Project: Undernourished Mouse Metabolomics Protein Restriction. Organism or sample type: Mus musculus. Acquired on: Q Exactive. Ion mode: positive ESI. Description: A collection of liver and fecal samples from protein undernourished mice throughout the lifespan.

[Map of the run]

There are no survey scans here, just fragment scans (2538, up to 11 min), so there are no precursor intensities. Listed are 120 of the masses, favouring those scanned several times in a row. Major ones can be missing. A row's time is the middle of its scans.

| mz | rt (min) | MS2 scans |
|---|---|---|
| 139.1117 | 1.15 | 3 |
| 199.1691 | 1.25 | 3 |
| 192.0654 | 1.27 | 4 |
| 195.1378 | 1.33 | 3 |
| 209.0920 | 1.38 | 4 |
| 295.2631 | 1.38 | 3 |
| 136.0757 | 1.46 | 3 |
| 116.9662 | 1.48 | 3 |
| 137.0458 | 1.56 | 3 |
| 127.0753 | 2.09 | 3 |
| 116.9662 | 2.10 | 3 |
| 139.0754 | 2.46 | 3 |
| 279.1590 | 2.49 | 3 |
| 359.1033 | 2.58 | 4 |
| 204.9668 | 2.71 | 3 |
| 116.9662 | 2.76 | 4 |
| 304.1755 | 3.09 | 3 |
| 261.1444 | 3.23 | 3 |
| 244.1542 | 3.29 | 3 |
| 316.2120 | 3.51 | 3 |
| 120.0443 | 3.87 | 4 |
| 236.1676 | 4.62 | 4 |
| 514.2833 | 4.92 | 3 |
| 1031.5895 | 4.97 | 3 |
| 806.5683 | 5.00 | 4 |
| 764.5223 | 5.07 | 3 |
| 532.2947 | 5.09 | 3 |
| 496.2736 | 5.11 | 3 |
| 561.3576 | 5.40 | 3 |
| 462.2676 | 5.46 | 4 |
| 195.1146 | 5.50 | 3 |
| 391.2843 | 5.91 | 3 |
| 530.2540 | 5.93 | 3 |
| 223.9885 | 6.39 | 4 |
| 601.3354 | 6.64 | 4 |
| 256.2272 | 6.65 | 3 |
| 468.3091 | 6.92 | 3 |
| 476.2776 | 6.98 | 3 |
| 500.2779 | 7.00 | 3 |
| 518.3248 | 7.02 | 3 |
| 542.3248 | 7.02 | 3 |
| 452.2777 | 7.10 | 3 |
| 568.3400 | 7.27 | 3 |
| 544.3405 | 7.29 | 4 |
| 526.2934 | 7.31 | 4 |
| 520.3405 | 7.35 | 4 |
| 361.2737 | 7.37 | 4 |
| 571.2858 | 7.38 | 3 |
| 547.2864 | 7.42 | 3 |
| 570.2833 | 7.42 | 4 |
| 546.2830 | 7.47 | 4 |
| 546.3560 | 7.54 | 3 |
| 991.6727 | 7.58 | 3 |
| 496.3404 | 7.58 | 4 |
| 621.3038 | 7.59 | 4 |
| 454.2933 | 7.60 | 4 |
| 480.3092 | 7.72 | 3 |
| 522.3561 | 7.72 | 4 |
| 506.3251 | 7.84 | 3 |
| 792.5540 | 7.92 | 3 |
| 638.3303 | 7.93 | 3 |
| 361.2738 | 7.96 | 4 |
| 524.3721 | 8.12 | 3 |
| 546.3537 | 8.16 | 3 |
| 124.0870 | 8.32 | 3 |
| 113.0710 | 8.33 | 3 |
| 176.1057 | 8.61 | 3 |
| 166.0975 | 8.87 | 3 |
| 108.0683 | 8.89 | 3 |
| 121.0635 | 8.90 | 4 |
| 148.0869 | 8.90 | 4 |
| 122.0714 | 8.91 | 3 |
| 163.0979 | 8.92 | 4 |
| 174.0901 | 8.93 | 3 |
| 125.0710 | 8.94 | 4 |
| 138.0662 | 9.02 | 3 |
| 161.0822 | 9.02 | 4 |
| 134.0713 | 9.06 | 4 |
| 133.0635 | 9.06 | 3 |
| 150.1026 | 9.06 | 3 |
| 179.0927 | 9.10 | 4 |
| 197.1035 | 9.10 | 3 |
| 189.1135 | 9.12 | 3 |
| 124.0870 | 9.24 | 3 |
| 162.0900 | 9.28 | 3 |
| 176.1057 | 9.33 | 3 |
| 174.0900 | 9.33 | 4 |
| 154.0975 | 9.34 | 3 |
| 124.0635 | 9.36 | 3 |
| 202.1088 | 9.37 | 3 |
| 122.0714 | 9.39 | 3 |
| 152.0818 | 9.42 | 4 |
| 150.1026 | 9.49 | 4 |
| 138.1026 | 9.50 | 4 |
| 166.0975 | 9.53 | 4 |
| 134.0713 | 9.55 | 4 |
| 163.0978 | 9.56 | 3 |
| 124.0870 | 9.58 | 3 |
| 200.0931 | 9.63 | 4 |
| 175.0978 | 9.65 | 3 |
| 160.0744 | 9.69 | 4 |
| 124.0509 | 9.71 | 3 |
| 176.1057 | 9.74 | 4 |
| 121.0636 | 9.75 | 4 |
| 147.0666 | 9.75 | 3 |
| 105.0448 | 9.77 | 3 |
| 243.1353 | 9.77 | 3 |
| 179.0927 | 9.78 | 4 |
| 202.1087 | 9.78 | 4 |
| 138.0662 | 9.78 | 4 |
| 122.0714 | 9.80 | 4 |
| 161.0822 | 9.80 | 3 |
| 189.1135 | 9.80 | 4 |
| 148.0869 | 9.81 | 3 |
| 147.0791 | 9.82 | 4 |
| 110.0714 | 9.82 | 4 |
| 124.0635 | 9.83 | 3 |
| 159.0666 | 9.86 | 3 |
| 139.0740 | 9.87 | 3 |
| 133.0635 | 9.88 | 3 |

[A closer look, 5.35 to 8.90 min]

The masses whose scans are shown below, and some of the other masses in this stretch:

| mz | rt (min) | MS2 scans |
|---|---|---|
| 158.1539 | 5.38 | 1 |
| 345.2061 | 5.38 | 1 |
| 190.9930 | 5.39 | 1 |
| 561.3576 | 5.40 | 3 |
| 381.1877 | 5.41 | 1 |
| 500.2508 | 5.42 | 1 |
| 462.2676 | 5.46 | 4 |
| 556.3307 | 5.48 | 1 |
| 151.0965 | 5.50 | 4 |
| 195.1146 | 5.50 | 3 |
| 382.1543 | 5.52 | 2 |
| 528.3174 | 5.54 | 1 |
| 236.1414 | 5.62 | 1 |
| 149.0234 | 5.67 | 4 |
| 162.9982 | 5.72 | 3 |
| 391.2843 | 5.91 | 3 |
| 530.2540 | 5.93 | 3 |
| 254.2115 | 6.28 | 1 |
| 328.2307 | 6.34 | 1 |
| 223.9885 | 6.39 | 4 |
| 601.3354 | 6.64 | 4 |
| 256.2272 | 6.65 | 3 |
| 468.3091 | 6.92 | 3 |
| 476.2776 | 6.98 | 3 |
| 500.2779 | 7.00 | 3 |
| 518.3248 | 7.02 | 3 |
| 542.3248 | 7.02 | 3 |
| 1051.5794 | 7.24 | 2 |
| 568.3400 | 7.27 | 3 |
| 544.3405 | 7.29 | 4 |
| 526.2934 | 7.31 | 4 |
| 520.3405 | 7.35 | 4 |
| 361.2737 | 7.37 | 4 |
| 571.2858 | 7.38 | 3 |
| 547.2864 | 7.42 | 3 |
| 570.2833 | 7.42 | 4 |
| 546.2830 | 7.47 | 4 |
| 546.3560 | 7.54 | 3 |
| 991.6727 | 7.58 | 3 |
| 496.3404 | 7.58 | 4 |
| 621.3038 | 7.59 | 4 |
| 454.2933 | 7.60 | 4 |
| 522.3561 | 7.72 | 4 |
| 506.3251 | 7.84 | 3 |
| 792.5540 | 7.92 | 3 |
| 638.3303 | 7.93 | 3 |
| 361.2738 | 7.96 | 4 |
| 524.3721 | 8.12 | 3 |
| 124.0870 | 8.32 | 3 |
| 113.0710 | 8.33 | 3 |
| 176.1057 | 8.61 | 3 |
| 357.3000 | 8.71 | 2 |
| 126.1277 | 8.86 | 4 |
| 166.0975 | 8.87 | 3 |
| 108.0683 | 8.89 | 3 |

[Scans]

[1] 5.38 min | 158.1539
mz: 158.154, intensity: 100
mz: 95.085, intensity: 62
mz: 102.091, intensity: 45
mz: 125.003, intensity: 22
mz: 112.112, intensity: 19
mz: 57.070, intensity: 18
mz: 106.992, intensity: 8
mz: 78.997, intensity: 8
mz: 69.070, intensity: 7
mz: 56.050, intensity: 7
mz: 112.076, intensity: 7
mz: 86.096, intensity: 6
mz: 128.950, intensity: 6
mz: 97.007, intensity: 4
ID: C9H20NO+; most likely C9H19NO as [M+H]+. No structure assigned. (p = 0.83).
Peak assignments: 56.050 = C3H6N+; 57.070 = C4H9+; 69.070 = C5H9+; 86.096 = C5H12N+; 95.085 = C7H11+; 102.091 = C5H12NO+; 112.112 = C7H14N+; 158.154 = precursor
Structure candidates for C9H19NO [M+H]+, most likely first: N,N-dibutylformamide, CCCCN(C=O)CCCC, p=11%; none of these, p=89%

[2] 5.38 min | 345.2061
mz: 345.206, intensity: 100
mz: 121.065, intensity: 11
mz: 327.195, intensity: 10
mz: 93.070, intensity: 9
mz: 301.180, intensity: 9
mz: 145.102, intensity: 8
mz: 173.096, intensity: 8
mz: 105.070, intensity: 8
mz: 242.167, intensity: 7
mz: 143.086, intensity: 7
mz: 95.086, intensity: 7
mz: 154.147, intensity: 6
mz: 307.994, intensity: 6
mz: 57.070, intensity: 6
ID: C21H29O4+; most likely C21H28O4 as [M+H]+. No structure assigned. (p = 0.81).
Peak assignments: 57.070 = C4H9+; 93.070 = C7H9+; 95.086 = C7H11+; 105.070 = C8H9+; 121.065 = C8H9O+; 143.086 = C11H11+; 145.102 = C11H13+; 173.096 = C12H13O+; 242.167 = C17H22O+•; 301.180 = C19H25O3+; 327.195 = C21H27O3+; 345.206 = precursor
Structure candidates, most likely first: Formebolone, CC12C=C(C=O)C(=O)C=C1CCC1C2C(O)CC2(C)C1CCC2(C)O as [M+H]+, p=32%; Anhydrohirundigenin, CC12OCC3OC4=C5CC=C6CC(O)CCC6(C)C5CCC4(CO1)C32 as [M+H]+, p=7%; Poststerone, CC(=O)C1CCC2(O)C3=CC(=O)C4CC(O)C(O)CC4(C)C3CCC12C as [M+H-H2O]+, p=3%; none of these, p=58%

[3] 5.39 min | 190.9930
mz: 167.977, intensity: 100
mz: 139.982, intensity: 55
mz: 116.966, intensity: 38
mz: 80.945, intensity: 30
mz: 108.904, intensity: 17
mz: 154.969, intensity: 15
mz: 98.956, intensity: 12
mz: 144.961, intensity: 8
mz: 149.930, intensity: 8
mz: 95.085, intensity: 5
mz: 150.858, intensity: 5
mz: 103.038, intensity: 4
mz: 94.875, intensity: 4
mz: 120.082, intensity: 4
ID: Reads as inorganic or metal-containing ion. (p = 0.80)

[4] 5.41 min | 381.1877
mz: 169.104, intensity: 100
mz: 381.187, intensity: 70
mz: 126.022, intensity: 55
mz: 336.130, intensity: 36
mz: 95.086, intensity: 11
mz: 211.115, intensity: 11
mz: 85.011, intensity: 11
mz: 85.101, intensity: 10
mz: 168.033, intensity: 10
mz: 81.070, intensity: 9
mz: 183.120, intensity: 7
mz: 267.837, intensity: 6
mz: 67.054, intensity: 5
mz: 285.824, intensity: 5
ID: Ion formula probably C18H30NaO7+. Another ion of the same compound would help confirm this. Some main peaks are unassigned, so the spectrum may be mixed.

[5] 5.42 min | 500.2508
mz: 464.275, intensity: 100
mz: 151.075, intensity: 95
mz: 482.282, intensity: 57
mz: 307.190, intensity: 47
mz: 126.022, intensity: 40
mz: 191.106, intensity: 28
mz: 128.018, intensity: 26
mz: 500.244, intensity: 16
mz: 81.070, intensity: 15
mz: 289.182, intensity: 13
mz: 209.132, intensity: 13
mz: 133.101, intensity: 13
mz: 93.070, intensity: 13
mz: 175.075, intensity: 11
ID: C24H38NO10+; most likely C24H34O10 as [M+NH4]+. No structure assigned. A better scan would help confirm this. (p = 0.81).
Peak assignments: 81.070 = C6H9+; 93.070 = C7H9+; 133.101 = C10H13+; 151.075 = C9H11O2+; 175.075 = C11H11O2+; 191.106 = C12H15O2+; 209.132 = C16H17+; 289.182 = C21H23N+•; 307.190 = C18H27O4+; 500.244 = precursor

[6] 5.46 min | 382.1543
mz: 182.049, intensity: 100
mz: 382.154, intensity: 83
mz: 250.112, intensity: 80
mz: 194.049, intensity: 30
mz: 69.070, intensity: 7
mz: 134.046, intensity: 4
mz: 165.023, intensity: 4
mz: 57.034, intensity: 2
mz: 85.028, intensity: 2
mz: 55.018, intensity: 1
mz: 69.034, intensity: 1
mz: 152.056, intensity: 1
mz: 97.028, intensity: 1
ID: Likely CSc1nc(NCC=C(C)C)c2ncn(C3OC(CO)C(O)C3O)c2n1 (C16H23N5O4S, [M+H]+). (p = 0.78). Likely class: Purine nucleosides.
Peak assignments: 69.070 = C5H9+ from *CC=C(C)C; 182.049 = C6H8N5S+; 194.049 = C7H8N5S+; 250.112 = C11H16N5S+ from *n1cnc2c(NCC=C(C)C)nc(SC)nc21; 382.154 = precursor
Structure candidates for C16H23N5O4S [M+H]+, most likely first: CSc1nc(NCC=C(C)C)c2ncn(C3OC(CO)C(O)C3O)c2n1, p=78%; none of these, p=22%

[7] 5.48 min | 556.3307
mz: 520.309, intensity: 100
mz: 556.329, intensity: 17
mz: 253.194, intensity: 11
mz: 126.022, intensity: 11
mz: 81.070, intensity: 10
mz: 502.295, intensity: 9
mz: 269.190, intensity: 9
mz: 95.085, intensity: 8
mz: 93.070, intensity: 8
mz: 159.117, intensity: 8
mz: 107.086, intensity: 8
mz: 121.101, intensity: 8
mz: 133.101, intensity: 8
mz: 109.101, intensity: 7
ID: The ion is C29H50NO7S+. (p = 0.98). Likely class: Steroids and steroid derivatives.
Peak assignments: 81.070 = C6H9+; 93.070 = C7H9+; 95.085 = C7H11+; 107.086 = C8H11+; 109.101 = C8H13+; 121.101 = C9H13+; 126.022 = C2H8NO3S+; 133.101 = C10H13+; 159.117 = C12H15+; 253.194 = C19H25+; 269.190 = C19H25O+; 520.309 = C29H46NO5S+; 556.329 = precursor

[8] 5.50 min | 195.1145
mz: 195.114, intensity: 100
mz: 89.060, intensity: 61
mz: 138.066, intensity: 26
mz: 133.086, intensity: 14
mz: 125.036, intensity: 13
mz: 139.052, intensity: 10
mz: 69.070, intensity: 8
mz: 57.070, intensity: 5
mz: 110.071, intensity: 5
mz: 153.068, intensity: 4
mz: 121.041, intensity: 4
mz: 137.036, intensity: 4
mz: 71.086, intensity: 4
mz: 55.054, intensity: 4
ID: The ion is C8H20O3P+.

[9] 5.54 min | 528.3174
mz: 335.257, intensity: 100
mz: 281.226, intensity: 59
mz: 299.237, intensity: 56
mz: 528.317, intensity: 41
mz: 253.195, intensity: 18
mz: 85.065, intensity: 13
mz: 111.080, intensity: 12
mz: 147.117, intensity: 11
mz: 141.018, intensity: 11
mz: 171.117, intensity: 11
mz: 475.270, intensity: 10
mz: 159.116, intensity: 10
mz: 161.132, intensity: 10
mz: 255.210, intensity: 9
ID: C27H46NO9+; most likely C27H42O9 as [M+NH4]+. No structure assigned. (p = 0.91). Likely class: Steroids and steroid derivatives.
Peak assignments: 85.065 = C5H9O+; 111.080 = C7H11O+; 141.018 = C6H5O4+; 147.117 = C11H15+; 159.116 = C12H15+; 161.132 = C12H17+; 171.117 = C13H15+; 253.195 = C19H25+; 255.210 = C19H27+; 281.226 = C21H29+; 299.237 = C21H31O+; 335.257 = C21H35O3+; 475.270 = C27H39O7+; 528.317 = precursor

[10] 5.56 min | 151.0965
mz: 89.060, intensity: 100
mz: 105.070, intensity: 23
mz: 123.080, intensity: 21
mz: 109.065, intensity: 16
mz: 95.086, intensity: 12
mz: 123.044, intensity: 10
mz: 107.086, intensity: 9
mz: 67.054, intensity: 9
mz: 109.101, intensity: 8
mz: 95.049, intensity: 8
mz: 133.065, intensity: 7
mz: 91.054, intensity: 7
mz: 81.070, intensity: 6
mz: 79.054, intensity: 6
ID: Likely Triethylene glycol, OCCOCCOCCO (C6H14O4, [M+H]+). (p = 0.79). Likely class: Organooxygen compounds.
Peak assignments: 67.054 = C5H7+; 79.054 = C6H7+; 89.060 = C4H9O2+ from *CCOCCO
Structure candidates for C6H14O4 [M+H]+, most likely first: Triethylene glycol, OCCOCCOCCO, p=79%; none of these, p=21%

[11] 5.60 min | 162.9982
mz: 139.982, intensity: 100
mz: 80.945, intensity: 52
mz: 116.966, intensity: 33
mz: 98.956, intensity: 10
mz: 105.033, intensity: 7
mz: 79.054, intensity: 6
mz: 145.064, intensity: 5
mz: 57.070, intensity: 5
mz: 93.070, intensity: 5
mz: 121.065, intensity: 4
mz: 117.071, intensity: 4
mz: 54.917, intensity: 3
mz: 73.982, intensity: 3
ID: Reads as inorganic or metal-containing ion. (p = 0.80)

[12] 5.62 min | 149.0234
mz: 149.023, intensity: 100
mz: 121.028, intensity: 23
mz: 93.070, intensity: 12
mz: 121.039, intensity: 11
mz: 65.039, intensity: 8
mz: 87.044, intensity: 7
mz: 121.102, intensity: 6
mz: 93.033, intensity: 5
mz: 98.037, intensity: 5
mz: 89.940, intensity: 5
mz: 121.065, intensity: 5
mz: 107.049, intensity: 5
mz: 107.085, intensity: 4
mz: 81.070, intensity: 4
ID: The ion is C8H5O3+.

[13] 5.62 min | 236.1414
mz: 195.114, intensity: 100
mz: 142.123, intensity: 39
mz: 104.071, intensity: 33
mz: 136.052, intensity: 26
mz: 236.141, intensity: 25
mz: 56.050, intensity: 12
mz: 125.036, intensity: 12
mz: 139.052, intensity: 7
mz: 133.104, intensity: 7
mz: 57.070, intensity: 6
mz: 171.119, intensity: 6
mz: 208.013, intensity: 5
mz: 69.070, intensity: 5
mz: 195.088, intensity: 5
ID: Ion formula probably C10H23NO3P+. Another ion of the same compound would help confirm this. (p = 0.73).
Peak assignments: 56.050 = C3H6N+; 57.070 = C4H9+; 69.070 = C5H9+; 125.036 = C3H10O3P+; 139.052 = C4H12O3P+; 195.114 = C8H20O3P+; 236.141 = precursor

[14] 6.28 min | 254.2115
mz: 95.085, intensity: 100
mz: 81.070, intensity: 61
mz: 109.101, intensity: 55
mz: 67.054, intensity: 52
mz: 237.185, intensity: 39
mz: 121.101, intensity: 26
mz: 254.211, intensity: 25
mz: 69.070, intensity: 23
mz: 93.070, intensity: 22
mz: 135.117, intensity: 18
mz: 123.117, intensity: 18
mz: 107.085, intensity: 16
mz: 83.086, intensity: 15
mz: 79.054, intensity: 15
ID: Level 3: related to the [M+H]+ ion of rosiptor, C=C1CCC2C(CN)C(C3(C)CCC(O)CC3CO)CCC12C, with -C5H8 (-68.0626 Da). 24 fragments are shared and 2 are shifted. So [M+H]+ of C15H27NO2. The formula is firmer than the structure.
Peak assignments: 67.054 = C5H7+; 69.070 = C5H9+; 79.054 = C6H7+; 81.070 = C6H9+; 83.086 = C6H11+; 93.070 = C7H9+; 95.085 = C7H11+; 107.085 = C8H11+; 109.101 = C8H13+; 121.101 = C9H13+; 123.117 = C9H15+; 135.117 = C10H15+; 254.211 = precursor

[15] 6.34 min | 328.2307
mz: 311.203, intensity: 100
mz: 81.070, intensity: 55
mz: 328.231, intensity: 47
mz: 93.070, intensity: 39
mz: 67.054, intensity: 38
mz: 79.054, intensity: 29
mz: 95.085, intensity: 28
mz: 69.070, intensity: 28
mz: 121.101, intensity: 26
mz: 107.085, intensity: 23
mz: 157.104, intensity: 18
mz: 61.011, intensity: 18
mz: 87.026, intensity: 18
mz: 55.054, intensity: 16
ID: The ion is C18H34NO2S+. (p = 0.94).
Peak assignments: 55.054 = C4H7+; 61.011 = C2H5S+; 67.054 = C5H7+; 69.070 = C5H9+; 79.054 = C6H7+; 81.070 = C6H9+; 87.026 = C4H7S+; 93.070 = C7H9+; 95.085 = C7H11+; 107.085 = C8H11+; 121.101 = C9H13+; 157.104 = C9H17S+; 311.203 = C18H31O2S+; 328.231 = precursor

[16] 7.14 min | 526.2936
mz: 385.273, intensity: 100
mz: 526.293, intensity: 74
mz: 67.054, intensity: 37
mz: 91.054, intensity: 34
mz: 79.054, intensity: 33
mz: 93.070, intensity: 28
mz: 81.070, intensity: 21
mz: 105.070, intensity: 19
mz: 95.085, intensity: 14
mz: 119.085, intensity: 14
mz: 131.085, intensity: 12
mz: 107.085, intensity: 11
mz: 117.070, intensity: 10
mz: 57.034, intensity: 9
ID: Lipid: LPE 22:6 (C27H44NO7P, [M+H]+). The chain is known only by its carbons and double bonds.
Peak assignments: 57.034 = C3H5O+; 67.054 = C5H7+; 79.054 = C6H7+; 81.070 = C6H9+; 91.054 = C7H7+; 93.070 = C7H9+; 95.085 = C7H11+; 105.070 = C8H9+; 107.085 = C8H11+; 117.070 = C9H9+; 119.085 = C9H11+; 131.085 = C10H11+; 385.273 = C25H37O3+; 526.293 = precursor

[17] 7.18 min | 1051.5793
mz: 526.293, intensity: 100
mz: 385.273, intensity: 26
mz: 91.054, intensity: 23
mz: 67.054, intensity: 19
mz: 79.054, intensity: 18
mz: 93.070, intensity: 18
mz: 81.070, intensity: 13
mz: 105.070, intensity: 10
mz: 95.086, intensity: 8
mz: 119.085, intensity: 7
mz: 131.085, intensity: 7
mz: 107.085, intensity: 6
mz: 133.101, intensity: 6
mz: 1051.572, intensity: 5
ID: Appears at about the same time as scan 16, and together they fit one molecule, C27H44NO7P, as [M+H]+ there and [2M+H]+ here. That would make the ion C54H89N2O14P2+.
Peak assignments: 67.054 = C5H7+; 79.054 = C6H7+; 81.070 = C6H9+; 91.054 = C7H7+; 93.070 = C7H9+; 95.086 = C7H11+; 105.070 = C8H9+; 107.085 = C8H11+; 119.085 = C9H11+; 131.085 = C10H11+; 133.101 = C10H13+; 1051.572 = precursor

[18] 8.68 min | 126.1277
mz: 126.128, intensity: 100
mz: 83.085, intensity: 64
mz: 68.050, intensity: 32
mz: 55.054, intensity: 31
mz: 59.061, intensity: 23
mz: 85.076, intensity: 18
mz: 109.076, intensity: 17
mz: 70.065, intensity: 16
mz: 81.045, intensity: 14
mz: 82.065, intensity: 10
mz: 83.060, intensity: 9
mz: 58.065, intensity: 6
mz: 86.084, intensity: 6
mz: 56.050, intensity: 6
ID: The ion is C8H16N+. (p = 1.00).
Peak assignments: 55.054 = C4H7+; 56.050 = C3H6N+; 58.065 = C3H8N+; 68.050 = C4H6N+; 70.065 = C4H8N+; 82.065 = C5H8N+; 83.085 = C6H11+; 126.128 = precursor
Structure candidates for C8H15N [M+H]+, most likely first: N-cyclohexylethanimine, CC=NC1CCCCC1, p=27%; 1-cyclohexylaziridine, C1CCC(N2CC2)CC1, p=11%; none of these, p=62%

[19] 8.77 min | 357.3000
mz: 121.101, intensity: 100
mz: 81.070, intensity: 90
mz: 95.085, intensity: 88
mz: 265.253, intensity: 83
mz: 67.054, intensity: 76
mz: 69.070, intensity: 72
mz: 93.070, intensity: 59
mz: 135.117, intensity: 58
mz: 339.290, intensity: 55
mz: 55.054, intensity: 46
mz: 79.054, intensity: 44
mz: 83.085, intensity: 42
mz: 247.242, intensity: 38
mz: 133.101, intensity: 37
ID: [M+H]+ of MG 18:1, C21H40O4. (p = 0.92).
Peak assignments: 55.054 = C4H7+; 67.054 = C5H7+; 69.070 = C5H9+; 79.054 = C6H7+; 81.070 = C6H9+; 83.085 = C6H11+; 93.070 = C7H9+; 95.085 = C7H11+; 121.101 = C9H13+; 133.101 = C10H13+; 135.117 = C10H15+; 247.242 = C18H31+; 265.253 = C18H33O+; 339.290 = C21H39O3+

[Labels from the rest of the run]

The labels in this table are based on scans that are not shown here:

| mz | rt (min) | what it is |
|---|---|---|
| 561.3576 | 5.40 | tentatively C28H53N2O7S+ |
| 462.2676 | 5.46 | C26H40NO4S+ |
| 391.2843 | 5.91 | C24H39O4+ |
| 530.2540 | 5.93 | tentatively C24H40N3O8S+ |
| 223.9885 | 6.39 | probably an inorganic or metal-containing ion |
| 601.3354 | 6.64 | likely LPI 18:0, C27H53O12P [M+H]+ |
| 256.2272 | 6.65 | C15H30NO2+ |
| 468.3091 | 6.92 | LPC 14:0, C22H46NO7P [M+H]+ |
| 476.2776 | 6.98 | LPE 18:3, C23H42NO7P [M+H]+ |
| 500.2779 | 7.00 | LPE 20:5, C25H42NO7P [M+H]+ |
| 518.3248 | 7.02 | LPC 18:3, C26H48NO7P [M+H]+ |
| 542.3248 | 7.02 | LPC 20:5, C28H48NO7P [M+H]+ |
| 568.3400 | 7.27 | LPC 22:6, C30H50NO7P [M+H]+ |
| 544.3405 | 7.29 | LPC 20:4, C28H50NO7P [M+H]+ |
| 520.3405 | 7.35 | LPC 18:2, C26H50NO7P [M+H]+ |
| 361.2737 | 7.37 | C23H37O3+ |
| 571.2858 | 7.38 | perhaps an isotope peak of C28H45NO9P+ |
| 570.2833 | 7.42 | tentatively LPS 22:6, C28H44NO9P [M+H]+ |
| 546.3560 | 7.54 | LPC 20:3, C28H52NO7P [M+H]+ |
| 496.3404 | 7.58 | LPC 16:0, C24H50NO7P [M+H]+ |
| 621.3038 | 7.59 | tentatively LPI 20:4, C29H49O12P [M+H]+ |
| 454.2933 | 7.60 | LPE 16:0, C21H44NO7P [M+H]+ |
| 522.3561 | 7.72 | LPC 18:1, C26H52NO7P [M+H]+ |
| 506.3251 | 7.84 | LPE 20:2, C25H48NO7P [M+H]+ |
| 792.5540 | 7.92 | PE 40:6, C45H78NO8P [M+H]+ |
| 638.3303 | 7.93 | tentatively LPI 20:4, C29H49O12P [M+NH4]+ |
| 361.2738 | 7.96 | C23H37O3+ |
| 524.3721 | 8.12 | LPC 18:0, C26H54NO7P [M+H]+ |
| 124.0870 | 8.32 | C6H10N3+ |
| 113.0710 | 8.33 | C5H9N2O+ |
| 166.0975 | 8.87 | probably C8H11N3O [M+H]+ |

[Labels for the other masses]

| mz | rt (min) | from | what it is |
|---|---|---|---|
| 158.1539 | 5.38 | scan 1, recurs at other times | probably C9H19NO [M+H]+ (perhaps background, or a peak's tail) |
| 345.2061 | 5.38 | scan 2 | probably C21H28O4 [M+H]+ |
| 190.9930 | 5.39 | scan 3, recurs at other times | probably an inorganic or metal-containing ion (perhaps background, or a peak's tail) |
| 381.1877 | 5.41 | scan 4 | tentatively C18H30NaO7+ (the spectrum may be mixed) |
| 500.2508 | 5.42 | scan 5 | probably C24H34O10 [M+NH4]+ |
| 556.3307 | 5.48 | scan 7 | C29H50NO7S+ |
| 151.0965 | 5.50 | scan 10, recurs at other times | likely Triethylene glycol, C6H14O4 [M+H]+, usually a lab contaminant (perhaps background, or a peak's tail) |
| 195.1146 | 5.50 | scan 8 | probably C8H20O3P+ |
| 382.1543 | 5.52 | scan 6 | likely CSc1nc(NCC=C(C)C)c2ncn(C3OC(CO)C(O)C3O)c2n1, C16H23N5O4S [M+H]+ |
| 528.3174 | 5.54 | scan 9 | probably C27H42O9 [M+NH4]+ |
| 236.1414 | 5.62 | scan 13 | tentatively C10H23NO3P+ |
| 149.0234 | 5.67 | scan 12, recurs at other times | probably C8H5O3+ (perhaps background, or a peak's tail) |
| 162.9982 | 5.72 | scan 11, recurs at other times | probably an inorganic or metal-containing ion (perhaps background, or a peak's tail) |
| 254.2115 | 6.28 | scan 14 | probably C15H27NO2 [M+H]+ |
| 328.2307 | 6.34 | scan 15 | C18H34NO2S+ |
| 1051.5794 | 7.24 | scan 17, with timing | probably [2M+H]+ of the molecule that gives 526.2934 (LPE 22:6) |
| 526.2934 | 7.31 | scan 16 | LPE 22:6, C27H44NO7P [M+H]+ |
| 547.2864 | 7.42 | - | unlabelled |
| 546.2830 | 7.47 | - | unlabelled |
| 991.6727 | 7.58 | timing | probably [2M+H]+ of the molecule that gives 496.3404 (LPC 16:0) |
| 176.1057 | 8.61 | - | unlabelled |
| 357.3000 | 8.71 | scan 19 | MG 18:1, C21H40O4 [M+H]+ |
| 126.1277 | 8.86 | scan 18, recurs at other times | C8H16N+ (perhaps background, or a peak's tail) |
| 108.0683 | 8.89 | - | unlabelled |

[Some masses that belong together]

- At 7.31 min, 2 masses probably come from one molecule, LPE 22:6 (C27H44NO7P): 526.2934 [M+H]+ and 1051.5794 [2M+H]+.
- At 7.58 min, 2 masses probably come from one molecule, LPC 16:0 (C24H50NO7P): 496.3404 [M+H]+ and 991.6727 [2M+H]+.